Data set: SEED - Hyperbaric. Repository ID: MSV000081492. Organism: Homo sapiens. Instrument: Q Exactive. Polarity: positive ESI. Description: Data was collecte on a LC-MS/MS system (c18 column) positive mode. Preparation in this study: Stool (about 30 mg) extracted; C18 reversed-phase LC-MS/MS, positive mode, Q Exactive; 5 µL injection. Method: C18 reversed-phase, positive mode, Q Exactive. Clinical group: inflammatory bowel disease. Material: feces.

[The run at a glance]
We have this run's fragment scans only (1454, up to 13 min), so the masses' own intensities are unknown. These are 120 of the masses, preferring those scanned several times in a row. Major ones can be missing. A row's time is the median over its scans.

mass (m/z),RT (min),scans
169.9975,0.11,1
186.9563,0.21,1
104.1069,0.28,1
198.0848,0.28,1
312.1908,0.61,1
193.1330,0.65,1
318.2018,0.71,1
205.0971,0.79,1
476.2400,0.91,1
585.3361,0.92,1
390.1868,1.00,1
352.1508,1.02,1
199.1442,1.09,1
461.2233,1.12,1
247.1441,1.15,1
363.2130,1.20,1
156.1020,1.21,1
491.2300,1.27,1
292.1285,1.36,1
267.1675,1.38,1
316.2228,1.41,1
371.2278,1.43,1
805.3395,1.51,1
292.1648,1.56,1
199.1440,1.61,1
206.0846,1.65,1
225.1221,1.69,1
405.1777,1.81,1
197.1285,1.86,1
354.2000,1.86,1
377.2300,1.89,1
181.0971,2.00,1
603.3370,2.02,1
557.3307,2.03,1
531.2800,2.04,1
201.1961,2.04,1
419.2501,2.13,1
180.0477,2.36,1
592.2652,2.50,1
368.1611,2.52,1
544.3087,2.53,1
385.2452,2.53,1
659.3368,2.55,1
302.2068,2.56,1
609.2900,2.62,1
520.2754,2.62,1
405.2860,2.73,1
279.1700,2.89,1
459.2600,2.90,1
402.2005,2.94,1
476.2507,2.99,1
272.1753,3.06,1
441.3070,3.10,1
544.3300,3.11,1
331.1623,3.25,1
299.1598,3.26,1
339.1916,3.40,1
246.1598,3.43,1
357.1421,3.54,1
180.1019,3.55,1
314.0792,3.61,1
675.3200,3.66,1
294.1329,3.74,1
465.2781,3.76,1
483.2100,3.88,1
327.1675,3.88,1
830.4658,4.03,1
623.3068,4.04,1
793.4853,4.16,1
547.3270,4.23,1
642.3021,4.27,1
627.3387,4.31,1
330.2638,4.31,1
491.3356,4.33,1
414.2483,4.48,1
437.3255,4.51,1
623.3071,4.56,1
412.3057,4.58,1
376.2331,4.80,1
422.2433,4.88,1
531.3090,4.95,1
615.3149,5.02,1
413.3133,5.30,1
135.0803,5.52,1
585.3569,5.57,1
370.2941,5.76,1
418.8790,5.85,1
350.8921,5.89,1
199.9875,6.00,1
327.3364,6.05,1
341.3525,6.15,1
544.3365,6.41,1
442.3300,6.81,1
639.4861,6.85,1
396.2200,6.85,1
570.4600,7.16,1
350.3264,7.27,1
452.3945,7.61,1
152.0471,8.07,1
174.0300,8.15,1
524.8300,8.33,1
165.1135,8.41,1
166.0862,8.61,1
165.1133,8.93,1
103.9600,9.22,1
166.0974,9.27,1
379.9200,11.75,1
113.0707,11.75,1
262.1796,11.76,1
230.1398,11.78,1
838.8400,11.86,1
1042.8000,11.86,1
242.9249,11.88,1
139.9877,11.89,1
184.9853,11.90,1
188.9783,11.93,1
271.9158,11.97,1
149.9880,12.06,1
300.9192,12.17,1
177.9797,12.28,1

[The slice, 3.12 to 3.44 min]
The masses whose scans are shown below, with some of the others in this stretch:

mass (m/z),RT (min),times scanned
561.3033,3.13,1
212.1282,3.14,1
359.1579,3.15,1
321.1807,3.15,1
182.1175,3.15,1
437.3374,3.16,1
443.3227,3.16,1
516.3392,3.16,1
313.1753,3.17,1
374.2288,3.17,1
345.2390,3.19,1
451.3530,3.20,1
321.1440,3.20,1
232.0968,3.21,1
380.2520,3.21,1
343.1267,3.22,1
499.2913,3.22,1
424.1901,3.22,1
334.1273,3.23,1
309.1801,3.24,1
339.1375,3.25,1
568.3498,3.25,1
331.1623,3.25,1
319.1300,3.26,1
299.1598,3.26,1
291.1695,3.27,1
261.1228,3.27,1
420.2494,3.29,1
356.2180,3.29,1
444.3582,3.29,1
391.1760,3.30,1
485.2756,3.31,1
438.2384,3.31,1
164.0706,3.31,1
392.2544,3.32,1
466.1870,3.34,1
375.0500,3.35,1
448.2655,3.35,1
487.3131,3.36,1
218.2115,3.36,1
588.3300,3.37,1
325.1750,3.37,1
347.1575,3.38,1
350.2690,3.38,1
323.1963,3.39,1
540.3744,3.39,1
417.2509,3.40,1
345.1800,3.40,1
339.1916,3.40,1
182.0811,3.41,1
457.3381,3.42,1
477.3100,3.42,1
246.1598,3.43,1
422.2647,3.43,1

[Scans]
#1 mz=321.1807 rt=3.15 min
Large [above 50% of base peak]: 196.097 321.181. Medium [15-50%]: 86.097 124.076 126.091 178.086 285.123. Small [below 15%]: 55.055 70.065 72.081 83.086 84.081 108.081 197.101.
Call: Tentative composition C17H25N2O4+. Estimated probability 0.81.
Assigned peaks: 55.055 C4H7+; 70.065 C4H8N+; 72.081 C4H10N+; 83.086 C6H11+; 84.081 C5H10N+; 86.097 C5H12N+; 108.081 C7H10N+; 124.076 C7H10NO+; 126.091 C7H12NO+; 178.086 C10H12NO2+; 196.097 C10H14NO3+; 321.181 precursor

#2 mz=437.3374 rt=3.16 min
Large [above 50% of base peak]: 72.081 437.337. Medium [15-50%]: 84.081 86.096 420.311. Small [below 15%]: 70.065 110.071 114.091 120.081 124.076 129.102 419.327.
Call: C25H45N2O4+; most likely C25H44N2O4 as [M+H]+. No structure assigned. Estimated probability 0.70.
Assigned peaks: 70.065 C4H8N+; 72.081 C4H10N+; 84.081 C5H10N+; 86.096 C5H12N+; 114.091 C6H12NO+; 120.081 C8H10N+; 124.076 C7H10NO+; 129.102 C6H13N2O+; 419.327 C25H43N2O3+; 420.311 C25H42NO4+; 437.337 precursor

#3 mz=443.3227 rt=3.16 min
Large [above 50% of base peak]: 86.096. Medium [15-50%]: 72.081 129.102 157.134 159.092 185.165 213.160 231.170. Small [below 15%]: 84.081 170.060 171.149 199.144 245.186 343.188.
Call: C22H43N4O5+; most likely C22H42N4O5 as [M+H]+. No structure assigned. Estimated probability 0.96. Class: Polypeptides.
Assigned peaks: 72.081 C4H10N+; 84.081 C5H10N+; 86.096 C5H12N+; 129.102 C6H13N2O+; 157.134 C8H17N2O+; 159.092 C10H11N2+; 170.060 C11H8NO+; 171.149 C9H19N2O+; 185.165 C10H21N2O+; 199.144 C10H19N2O2+; 213.160 C11H21N2O2+; 231.170 C11H23N2O3+; 245.186 C12H25N2O3+

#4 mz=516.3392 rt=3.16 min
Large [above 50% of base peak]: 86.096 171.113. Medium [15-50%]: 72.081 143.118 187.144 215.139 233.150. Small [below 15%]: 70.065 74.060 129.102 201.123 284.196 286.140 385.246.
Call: C24H46N5O7+; most likely C24H45N5O7 as [M+H]+. No structure assigned. Estimated probability 0.97. Class: Carboxylic acids and derivatives.
Assigned peaks: 70.065 C4H8N+; 72.081 C4H10N+; 74.060 C3H8NO+; 86.096 C5H12N+; 129.102 C6H13N2O+; 143.118 C7H15N2O+; 171.113 C8H15N2O2+; 187.144 C9H19N2O2+; 201.123 C9H17N2O3+; 215.139 C10H19N2O3+; 233.150 C10H21N2O4+; 284.196 C14H26N3O3+; 286.140 C12H20N3O5+

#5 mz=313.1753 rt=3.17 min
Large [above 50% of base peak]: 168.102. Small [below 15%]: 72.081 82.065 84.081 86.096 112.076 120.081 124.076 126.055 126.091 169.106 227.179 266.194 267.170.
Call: C15H25N2O5+; most likely C15H24N2O5 as [M+H]+. No structure assigned. Estimated probability 0.83.
Assigned peaks: 72.081 C4H10N+; 82.065 C5H8N+; 84.081 C5H10N+; 86.096 C5H12N+; 112.076 C6H10NO+; 120.081 C8H10N+; 124.076 C7H10NO+; 126.055 C6H8NO2+; 126.091 C7H12NO+; 168.102 C9H14NO2+; 267.170 C14H23N2O3+

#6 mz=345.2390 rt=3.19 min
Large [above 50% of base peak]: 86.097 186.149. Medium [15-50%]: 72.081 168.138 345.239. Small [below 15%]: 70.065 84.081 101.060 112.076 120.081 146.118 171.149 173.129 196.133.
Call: C17H33N2O5+; most likely C17H32N2O5 as [M+H]+. No structure assigned. Estimated probability 0.88. Class: Carboxylic acids and derivatives.
Assigned peaks: 70.065 C4H8N+; 72.081 C4H10N+; 84.081 C5H10N+; 86.097 C5H12N+; 101.060 C5H9O2+; 112.076 C6H10NO+; 120.081 C8H10N+; 146.118 C7H16NO2+; 168.138 C10H18NO+; 171.149 C9H19N2O+; 173.129 C8H17N2O2+; 186.149 C10H20NO2+; 196.133 C11H18NO2+; 345.239 precursor

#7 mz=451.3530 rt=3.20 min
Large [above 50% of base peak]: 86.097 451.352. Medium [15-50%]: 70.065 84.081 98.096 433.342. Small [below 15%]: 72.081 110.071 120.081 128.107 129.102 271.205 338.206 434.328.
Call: Tentative composition C26H47N2O4+. Estimated probability 0.89.
Assigned peaks: 70.065 C4H8N+; 72.081 C4H10N+; 84.081 C5H10N+; 86.097 C5H12N+; 98.096 C6H12N+; 120.081 C8H10N+; 128.107 C7H14NO+; 129.102 C6H13N2O+; 433.342 C26H45N2O3+; 434.328 C26H44NO4+; 451.352 precursor

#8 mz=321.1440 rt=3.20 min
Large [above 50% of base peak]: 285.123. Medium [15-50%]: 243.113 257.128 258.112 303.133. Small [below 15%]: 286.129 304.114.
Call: C16H21N2O5+; most likely C16H20N2O5 as [M+H]+. No structure assigned. Estimated probability 0.90.
Assigned peaks: 243.113 C14H15N2O2+; 257.128 C15H17N2O2+; 258.112 C15H16NO3+; 285.123 C16H17N2O3+; 303.133 C16H19N2O4+

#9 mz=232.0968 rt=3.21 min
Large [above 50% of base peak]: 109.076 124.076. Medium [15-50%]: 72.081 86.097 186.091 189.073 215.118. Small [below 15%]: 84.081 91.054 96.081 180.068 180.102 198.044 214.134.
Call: Tentative composition C13H14NO3+. This spectrum alone may not be enough to confirm it.

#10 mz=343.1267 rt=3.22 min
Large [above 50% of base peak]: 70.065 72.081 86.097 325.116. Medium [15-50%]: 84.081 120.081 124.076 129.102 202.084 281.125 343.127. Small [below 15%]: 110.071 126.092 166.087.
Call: Comes out with scan 8, and together they fit one molecule, C16H20N2O5, as [M+H]+ there and [M+Na]+ here. So this ion is probably C16H20N2NaO5+.
Assigned peaks: 70.065 C4H8N+; 72.081 C4H10N+; 84.081 C5H10N+; 86.097 C5H12N+; 120.081 C8H10N+; 124.076 C7H10NO+; 126.092 C7H12NO+; 129.102 C6H13N2O+; 166.087 C9H12NO2+; 202.084 C10H13NNaO2+; 281.125 C15H18N2NaO2+; 325.116 C16H18N2NaO4+; 343.127 precursor

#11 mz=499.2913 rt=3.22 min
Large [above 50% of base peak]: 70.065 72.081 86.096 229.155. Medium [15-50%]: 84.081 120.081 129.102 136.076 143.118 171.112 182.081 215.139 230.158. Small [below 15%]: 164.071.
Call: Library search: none. Candidate ion formulas, none certain: C27H39N4O5+, score 0.24. Fragments with one fitting formula: 143.118 C7H15N2O+, 136.076 C8H10NO+, 129.102 C6H13N2O+, 120.081 C8H10N+, 86.096 C5H12N+, 84.081 C5H10N+, 72.081 C4H10N+, 70.065 C4H8N+. Possible markers: 136.076 (tyrosine immonium), 120.081 (phenylalanine immonium), 86.096 (leucine or isoleucine immonium).

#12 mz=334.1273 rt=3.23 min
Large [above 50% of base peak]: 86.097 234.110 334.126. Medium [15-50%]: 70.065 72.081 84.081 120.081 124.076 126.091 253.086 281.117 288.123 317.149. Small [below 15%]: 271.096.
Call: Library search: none. Candidate ion formulas, none certain: C17H20NO6+, score 0.50. Precursor loses CH2O2 to 288.123. Fragments with one fitting formula: 126.091 C7H12NO+, 124.076 C7H10NO+, 120.081 C8H10N+, 86.097 C5H12N+, 84.081 C5H10N+, 72.081 C4H10N+, 70.065 C4H8N+. Possible markers: 120.081 (phenylalanine immonium), 86.097 (leucine or isoleucine immonium), 84.081 (lysine or pipecolate immonium).

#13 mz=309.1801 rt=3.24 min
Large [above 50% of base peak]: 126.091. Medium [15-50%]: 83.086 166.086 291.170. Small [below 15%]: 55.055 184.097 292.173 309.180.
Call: Tentative composition C16H25N2O4+. This ion alone may not settle the call. Estimated probability 0.55.
Assigned peaks: 55.055 C4H7+; 83.086 C6H11+; 126.091 C7H12NO+; 166.086 C9H12NO2+; 184.097 C9H14NO3+; 291.170 C16H23N2O3+; 309.180 precursor

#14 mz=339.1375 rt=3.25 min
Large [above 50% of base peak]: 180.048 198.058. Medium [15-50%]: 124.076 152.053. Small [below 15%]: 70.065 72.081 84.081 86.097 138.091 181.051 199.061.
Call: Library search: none. Candidate ion formulas, none certain: C16H23N2O4S+, score 0.59. If right, neutral C16H22N2O4S, [M+H]+. If C16H23N2O4S+: fragments: 198.058 C9H12NO2S+, 180.048 C9H10NOS+, 152.053 C8H10NS+, 138.091 C8H12NO+, 124.076 C7H10NO+, 86.097 C5H12N+, 84.081 C5H10N+, 72.081 C4H10N+, 70.065 C4H8N+.

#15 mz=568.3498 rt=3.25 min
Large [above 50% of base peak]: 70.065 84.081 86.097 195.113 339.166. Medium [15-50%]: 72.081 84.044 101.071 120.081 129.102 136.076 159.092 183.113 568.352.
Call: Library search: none. No formula scored well. Fragments with one fitting formula: 159.092 C10H11N2+, 136.076 C8H10NO+, 129.102 C6H13N2O+, 120.081 C8H10N+, 101.071 C4H9N2O+, 86.097 C5H12N+, 84.081 C5H10N+, 84.044 C4H6NO+, 72.081 C4H10N+, 70.065 C4H8N+. Possible markers: 159.092 (tryptophan immonium), 136.076 (tyrosine immonium), 120.081 (phenylalanine immonium).

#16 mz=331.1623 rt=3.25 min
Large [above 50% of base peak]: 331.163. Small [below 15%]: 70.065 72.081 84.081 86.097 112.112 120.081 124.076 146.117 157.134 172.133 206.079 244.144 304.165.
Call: Tentative composition C16H24N2NaO4+. This ion alone may not settle the call. Estimated probability 0.59.
Assigned peaks: 70.065 C4H8N+; 72.081 C4H10N+; 84.081 C5H10N+; 86.097 C5H12N+; 112.112 C7H14N+; 120.081 C8H10N+; 124.076 C7H10NO+; 146.117 C7H16NO2+; 157.134 C8H17N2O+; 172.133 C9H18NO2+; 206.079 C9H13NNaO3+; 244.144 C14H21NaO2+•; 331.163 precursor

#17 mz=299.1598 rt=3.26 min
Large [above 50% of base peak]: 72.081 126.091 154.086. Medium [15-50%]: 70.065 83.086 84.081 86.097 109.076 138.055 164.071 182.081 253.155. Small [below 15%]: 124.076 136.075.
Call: C14H23N2O5+; most likely C14H22N2O5 as [M+H]+. No structure assigned. Estimated probability 0.88. Class: Carboxylic acids and derivatives.
Assigned peaks: 70.065 C4H8N+; 72.081 C4H10N+; 83.086 C6H11+; 84.081 C5H10N+; 86.097 C5H12N+; 109.076 C6H9N2+; 124.076 C7H10NO+; 126.091 C7H12NO+; 136.075 C8H10NO+; 138.055 C7H8NO2+; 154.086 C8H12NO2+; 164.071 C9H10NO2+; 182.081 C9H12NO3+; 253.155 C13H21N2O3+

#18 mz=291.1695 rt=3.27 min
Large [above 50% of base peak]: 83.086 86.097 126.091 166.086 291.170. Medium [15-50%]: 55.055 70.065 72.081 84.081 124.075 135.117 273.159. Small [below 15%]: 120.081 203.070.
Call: Tentative composition C16H23N2O3+. Estimated probability 0.80.
Assigned peaks: 55.055 C4H7+; 70.065 C4H8N+; 72.081 C4H10N+; 83.086 C6H11+; 84.081 C5H10N+; 86.097 C5H12N+; 120.081 C8H10N+; 124.075 C7H10NO+; 126.091 C7H12NO+; 135.117 C10H15+; 166.086 C9H12NO2+; 203.070 C12H11O3+; 273.159 C16H21N2O2+; 291.170 precursor

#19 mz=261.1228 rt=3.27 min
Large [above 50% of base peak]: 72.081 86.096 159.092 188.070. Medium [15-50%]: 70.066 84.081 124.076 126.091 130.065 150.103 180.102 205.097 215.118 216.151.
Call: C14H17N2O3+; most likely C14H16N2O3 as [M+H]+. No structure assigned. Estimated probability 0.97.
Structure candidates for C14H16N2O3 [M+H]+, most likely first: 0.22 3-(1H-indol-3-yl)-2-(propanoylamino)propanoic acid, CCC(=O)NC(Cc1c[nH]c2ccccc12)C(=O)O (in silico); 0.04 N-acetyl-N-[2-(5-hydroxy-1H-indol-3-yl)ethyl]acetamide, CC(=O)N(CCc1c[nH]c2ccc(O)cc12)C(C)=O; 0.74 none of these
Assigned peaks: 70.066 C4H8N+; 72.081 C4H10N+; 84.081 C5H10N+; 86.096 C5H12N+; 124.076 C7H10NO+; 126.091 C7H12NO+; 130.065 C9H8N+; 159.092 C10H11N2+; 180.102 C10H14NO2+; 188.070 C11H10NO2+; 205.097 C11H13N2O2+; 215.118 C13H15N2O+

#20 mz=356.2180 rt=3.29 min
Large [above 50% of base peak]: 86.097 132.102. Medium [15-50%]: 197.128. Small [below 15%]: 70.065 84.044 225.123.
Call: Ion formula C17H30N3O5+; adduct and structure open. Estimated probability 1.00.
Assigned peaks: 70.065 C4H8N+; 84.044 C4H6NO+; 86.097 C5H12N+; 132.102 C6H14NO2+; 197.128 C10H17N2O2+; 225.123 C11H17N2O3+

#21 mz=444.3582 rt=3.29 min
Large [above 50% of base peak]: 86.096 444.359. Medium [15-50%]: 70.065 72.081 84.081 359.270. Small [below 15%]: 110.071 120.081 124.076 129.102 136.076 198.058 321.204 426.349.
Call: Tentative composition C27H46N3O2+. Estimated probability 0.79.
Assigned peaks: 70.065 C4H8N+; 72.081 C4H10N+; 84.081 C5H10N+; 86.096 C5H12N+; 110.071 C5H8N3+; 120.081 C8H10N+; 124.076 C7H10NO+; 129.102 C6H13N2O+; 136.076 C8H10NO+; 359.270 C22H35N2O2+; 426.349 C27H44N3O+; 444.359 precursor

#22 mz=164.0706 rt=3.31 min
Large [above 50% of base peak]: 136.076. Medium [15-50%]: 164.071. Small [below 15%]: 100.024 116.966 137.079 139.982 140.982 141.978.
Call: Ion formula C9H10NO2+; adduct and structure open. This ion alone may not settle the call. Estimated probability 0.96.
Assigned peaks: 136.076 C8H10NO+; 164.071 precursor

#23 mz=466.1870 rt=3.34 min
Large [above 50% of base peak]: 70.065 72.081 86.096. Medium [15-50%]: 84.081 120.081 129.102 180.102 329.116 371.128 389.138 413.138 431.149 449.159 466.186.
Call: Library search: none. Candidate ion formulas, none certain: C18H32N3O9S+, score 0.28. Precursor loses NH3 to 449.159, H2O + NH3 to 431.149. Fragments with one fitting formula: 120.081 C8H10N+, 86.096 C5H12N+, 84.081 C5H10N+, 72.081 C4H10N+, 70.065 C4H8N+. Possible markers: 120.081 (phenylalanine immonium), 86.096 (leucine or isoleucine immonium), 84.081 (lysine or pipecolate immonium).

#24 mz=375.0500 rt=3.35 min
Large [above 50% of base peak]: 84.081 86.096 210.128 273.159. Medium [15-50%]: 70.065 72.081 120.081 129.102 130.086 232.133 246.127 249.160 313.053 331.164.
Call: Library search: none. No formula scored well. Fragments with one fitting formula: 130.086 C6H12NO2+, 129.102 C6H13N2O+, 120.081 C8H10N+, 86.096 C5H12N+, 84.081 C5H10N+, 72.081 C4H10N+, 70.065 C4H8N+. Possible markers: 120.081 (phenylalanine immonium), 86.096 (leucine or isoleucine immonium), 84.081 (lysine or pipecolate immonium).

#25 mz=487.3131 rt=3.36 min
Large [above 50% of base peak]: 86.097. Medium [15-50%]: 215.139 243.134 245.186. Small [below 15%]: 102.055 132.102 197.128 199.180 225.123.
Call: C23H43N4O7+; most likely C23H42N4O7 as [M+H]+. No structure assigned. Estimated probability 0.97.
Assigned peaks: 86.097 C5H12N+; 102.055 C4H8NO2+; 132.102 C6H14NO2+; 197.128 C10H17N2O2+; 199.180 C11H23N2O+; 215.139 C10H19N2O3+; 225.123 C11H17N2O3+; 243.134 C11H19N2O4+; 245.186 C12H25N2O3+

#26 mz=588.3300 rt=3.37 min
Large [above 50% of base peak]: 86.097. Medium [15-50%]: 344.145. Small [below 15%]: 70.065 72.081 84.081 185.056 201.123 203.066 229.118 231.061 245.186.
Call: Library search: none. No formula scored well. Fragments with one fitting formula: 86.097 C5H12N+, 72.081 C4H10N+, 70.065 C4H8N+. Possible markers: 86.097 (leucine or isoleucine immonium).

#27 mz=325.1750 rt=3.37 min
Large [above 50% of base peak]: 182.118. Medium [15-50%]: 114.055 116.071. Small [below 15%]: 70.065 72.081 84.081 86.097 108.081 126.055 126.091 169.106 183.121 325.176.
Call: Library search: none. Candidate ion formulas, none certain: C16H25N2O5+, score 0.36. Fragments with one fitting formula: 126.091 C7H12NO+, 126.055 C6H8NO2+, 116.071 C5H10NO2+, 114.055 C5H8NO2+, 86.097 C5H12N+, 72.081 C4H10N+, 70.065 C4H8N+.

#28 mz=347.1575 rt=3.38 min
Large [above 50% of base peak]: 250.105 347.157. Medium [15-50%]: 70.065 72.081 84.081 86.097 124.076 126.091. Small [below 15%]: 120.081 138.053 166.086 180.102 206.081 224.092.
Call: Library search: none. Candidate ion formulas, none certain: C16H24N2NaO5+, score 0.28. Fragments with one fitting formula: 126.091 C7H12NO+, 124.076 C7H10NO+, 120.081 C8H10N+, 86.097 C5H12N+, 84.081 C5H10N+, 72.081 C4H10N+, 70.065 C4H8N+. Possible markers: 120.081 (phenylalanine immonium), 86.097 (leucine or isoleucine immonium), 84.081 (lysine or pipecolate immonium).

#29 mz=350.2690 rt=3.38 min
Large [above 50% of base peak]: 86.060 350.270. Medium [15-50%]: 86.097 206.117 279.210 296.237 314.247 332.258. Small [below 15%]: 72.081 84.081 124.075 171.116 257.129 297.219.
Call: C21H36NO3+; most likely C21H35NO3 as [M+H]+. No structure assigned. Estimated probability 0.76.
Assigned peaks: 72.081 C4H10N+; 84.081 C5H10N+; 86.060 C4H8NO+; 86.097 C5H12N+; 124.075 C7H10NO+; 171.116 C13H15+; 206.117 C12H16NO2+; 279.210 C21H27+; 296.237 C21H30N+; 314.247 C21H32NO+; 332.258 C21H34NO2+; 350.270 precursor

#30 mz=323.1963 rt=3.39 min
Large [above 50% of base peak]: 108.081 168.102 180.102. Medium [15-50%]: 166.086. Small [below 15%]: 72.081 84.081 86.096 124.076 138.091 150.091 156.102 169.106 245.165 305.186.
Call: Tentative composition C17H27N2O4+. Estimated probability 0.64.
Assigned peaks: 72.081 C4H10N+; 84.081 C5H10N+; 86.096 C5H12N+; 108.081 C7H10N+; 124.076 C7H10NO+; 138.091 C8H12NO+; 150.091 C9H12NO+; 156.102 C8H14NO2+; 166.086 C9H12NO2+; 168.102 C9H14NO2+; 180.102 C10H14NO2+; 245.165 C15H21N2O+; 305.186 C17H25N2O3+

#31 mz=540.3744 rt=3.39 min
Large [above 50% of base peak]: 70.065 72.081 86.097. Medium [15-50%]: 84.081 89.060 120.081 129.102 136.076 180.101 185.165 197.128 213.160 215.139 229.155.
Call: C27H50N5O6+; most likely C27H49N5O6 as [M+H]+. No structure assigned. Estimated probability 0.94.
Assigned peaks: 70.065 C4H8N+; 72.081 C4H10N+; 84.081 C5H10N+; 86.097 C5H12N+; 120.081 C8H10N+; 129.102 C6H13N2O+; 136.076 C8H10NO+; 180.101 C10H14NO2+; 185.165 C10H21N2O+; 197.128 C10H17N2O2+; 213.160 C11H21N2O2+; 215.139 C10H19N2O3+; 229.155 C11H21N2O3+

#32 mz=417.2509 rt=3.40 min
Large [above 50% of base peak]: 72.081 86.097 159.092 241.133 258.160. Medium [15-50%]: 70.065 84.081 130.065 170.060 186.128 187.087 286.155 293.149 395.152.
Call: [M+H]+ of C22H32N4O4; a weak lead is CCC(C)C(NC(=O)C(NC(=O)C(N)Cc1c[nH]c2ccccc12)C(C)C)C(=O)O or something close to it. Estimated probability 0.52.
Structure candidates for C22H32N4O4 [M+H]+, most likely first: 0.37 CCC(C)C(NC(=O)C(NC(=O)C(N)Cc1c[nH]c2ccccc12)C(C)C)C(=O)O; 0.17 CC(C)CC(NC(=O)C(NC(=O)C(N)Cc1c[nH]c2ccccc12)C(C)C)C(=O)O; 0.46 none of these
Assigned peaks: 70.065 C4H8N+; 72.081 C4H10N+; 84.081 C5H10N+; 86.097 C5H12N+; 130.065 C9H8N+; 159.092 C10H11N2+; 170.060 C11H8NO+; 186.128 C13H16N+; 187.087 C11H11N2O+; 241.133 C15H17N2O+; 258.160 C15H20N3O+; 286.155 C16H20N3O2+; 293.149 C15H21N2O4+

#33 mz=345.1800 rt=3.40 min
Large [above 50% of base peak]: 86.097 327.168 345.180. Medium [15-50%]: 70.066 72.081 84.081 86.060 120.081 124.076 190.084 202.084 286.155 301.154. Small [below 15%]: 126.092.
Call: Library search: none. No formula scored well. Fragments with one fitting formula: 126.092 C7H12NO+, 124.076 C7H10NO+, 120.081 C8H10N+, 86.097 C5H12N+, 86.060 C4H8NO+, 84.081 C5H10N+, 72.081 C4H10N+, 70.066 C4H8N+. Possible markers: 120.081 (phenylalanine immonium), 86.097 (leucine or isoleucine immonium), 84.081 (lysine or pipecolate immonium).

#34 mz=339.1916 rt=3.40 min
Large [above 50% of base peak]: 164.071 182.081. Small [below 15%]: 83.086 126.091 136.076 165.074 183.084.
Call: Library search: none. Candidate ion formulas, none certain: C17H27N2O5+, score 0.75. If right, neutral C17H26N2O5, [M+H]+. If C17H27N2O5+: assigned product ions: 182.081 C9H12NO3+, 164.071 C9H10NO2+, 136.076 C8H10NO+, 126.091 C7H12NO+, 83.086 C6H11+.

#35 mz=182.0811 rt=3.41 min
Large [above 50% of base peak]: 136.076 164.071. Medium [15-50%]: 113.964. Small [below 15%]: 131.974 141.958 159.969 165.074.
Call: C9H12NO3+; most likely C9H11NO3 as [M+H]+. No structure assigned. Estimated probability 0.90.
Assigned peaks: 136.076 C8H10NO+; 164.071 C9H10NO2+

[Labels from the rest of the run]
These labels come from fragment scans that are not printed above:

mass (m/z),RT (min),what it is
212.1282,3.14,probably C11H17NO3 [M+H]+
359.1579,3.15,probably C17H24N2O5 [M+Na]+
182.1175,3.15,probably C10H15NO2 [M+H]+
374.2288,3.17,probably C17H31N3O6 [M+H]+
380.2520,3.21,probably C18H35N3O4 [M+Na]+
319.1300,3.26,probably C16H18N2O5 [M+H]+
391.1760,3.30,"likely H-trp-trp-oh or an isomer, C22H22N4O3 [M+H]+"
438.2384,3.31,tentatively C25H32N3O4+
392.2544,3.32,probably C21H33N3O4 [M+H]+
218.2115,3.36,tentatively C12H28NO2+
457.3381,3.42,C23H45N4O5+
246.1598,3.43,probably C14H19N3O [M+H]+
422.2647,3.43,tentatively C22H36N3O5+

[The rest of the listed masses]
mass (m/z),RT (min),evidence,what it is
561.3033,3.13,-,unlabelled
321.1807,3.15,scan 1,tentatively C17H25N2O4+
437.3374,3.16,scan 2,probably C25H44N2O4 [M+H]+
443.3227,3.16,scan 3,probably C22H42N4O5 [M+H]+
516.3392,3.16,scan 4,probably C24H45N5O7 [M+H]+
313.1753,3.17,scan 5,probably C15H24N2O5 [M+H]+
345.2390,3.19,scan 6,probably C17H32N2O5 [M+H]+
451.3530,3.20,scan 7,tentatively C26H47N2O4+
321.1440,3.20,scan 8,probably C16H20N2O5 [M+H]+
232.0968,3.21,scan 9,tentatively C13H14NO3+
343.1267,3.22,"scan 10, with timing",probably [M+Na]+ of the molecule that gives 321.1440 (C16H20N2O5)
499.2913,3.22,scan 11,unlabelled
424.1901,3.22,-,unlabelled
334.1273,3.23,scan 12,unlabelled
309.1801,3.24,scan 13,tentatively C16H25N2O4+
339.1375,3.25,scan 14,unlabelled
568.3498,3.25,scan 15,unlabelled
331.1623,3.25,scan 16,tentatively C16H24N2NaO4+
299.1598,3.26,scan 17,probably C14H22N2O5 [M+H]+
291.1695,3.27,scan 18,tentatively C16H23N2O3+
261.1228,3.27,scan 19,probably C14H16N2O3 [M+H]+
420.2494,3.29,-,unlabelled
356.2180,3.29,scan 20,C17H30N3O5+
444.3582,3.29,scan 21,tentatively C27H46N3O2+
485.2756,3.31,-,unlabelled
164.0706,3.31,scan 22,probably C9H10NO2+
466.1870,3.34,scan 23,unlabelled
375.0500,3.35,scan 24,unlabelled
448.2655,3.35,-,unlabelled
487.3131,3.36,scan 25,probably C23H42N4O7 [M+H]+
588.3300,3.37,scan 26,unlabelled
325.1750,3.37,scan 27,unlabelled
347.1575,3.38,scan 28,unlabelled
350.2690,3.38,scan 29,probably C21H35NO3 [M+H]+
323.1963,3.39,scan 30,tentatively C17H27N2O4+
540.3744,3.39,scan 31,probably C27H49N5O6 [M+H]+
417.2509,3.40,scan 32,"tentatively CCC(C)C(NC(=O)C(NC(=O)C(N)Cc1c[nH]c2ccccc12)C(C)C)C(=O)O or an isomer, C22H32N4O4 [M+H]+"
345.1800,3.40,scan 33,unlabelled
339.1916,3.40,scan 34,unlabelled
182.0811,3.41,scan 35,probably C9H11NO3 [M+H]+
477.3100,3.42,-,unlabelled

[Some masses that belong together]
- At 3.20 min, 2 masses probably come from one molecule, C16H20N2O5: 321.1440 [M+H]+ and 343.1267 [M+Na]+.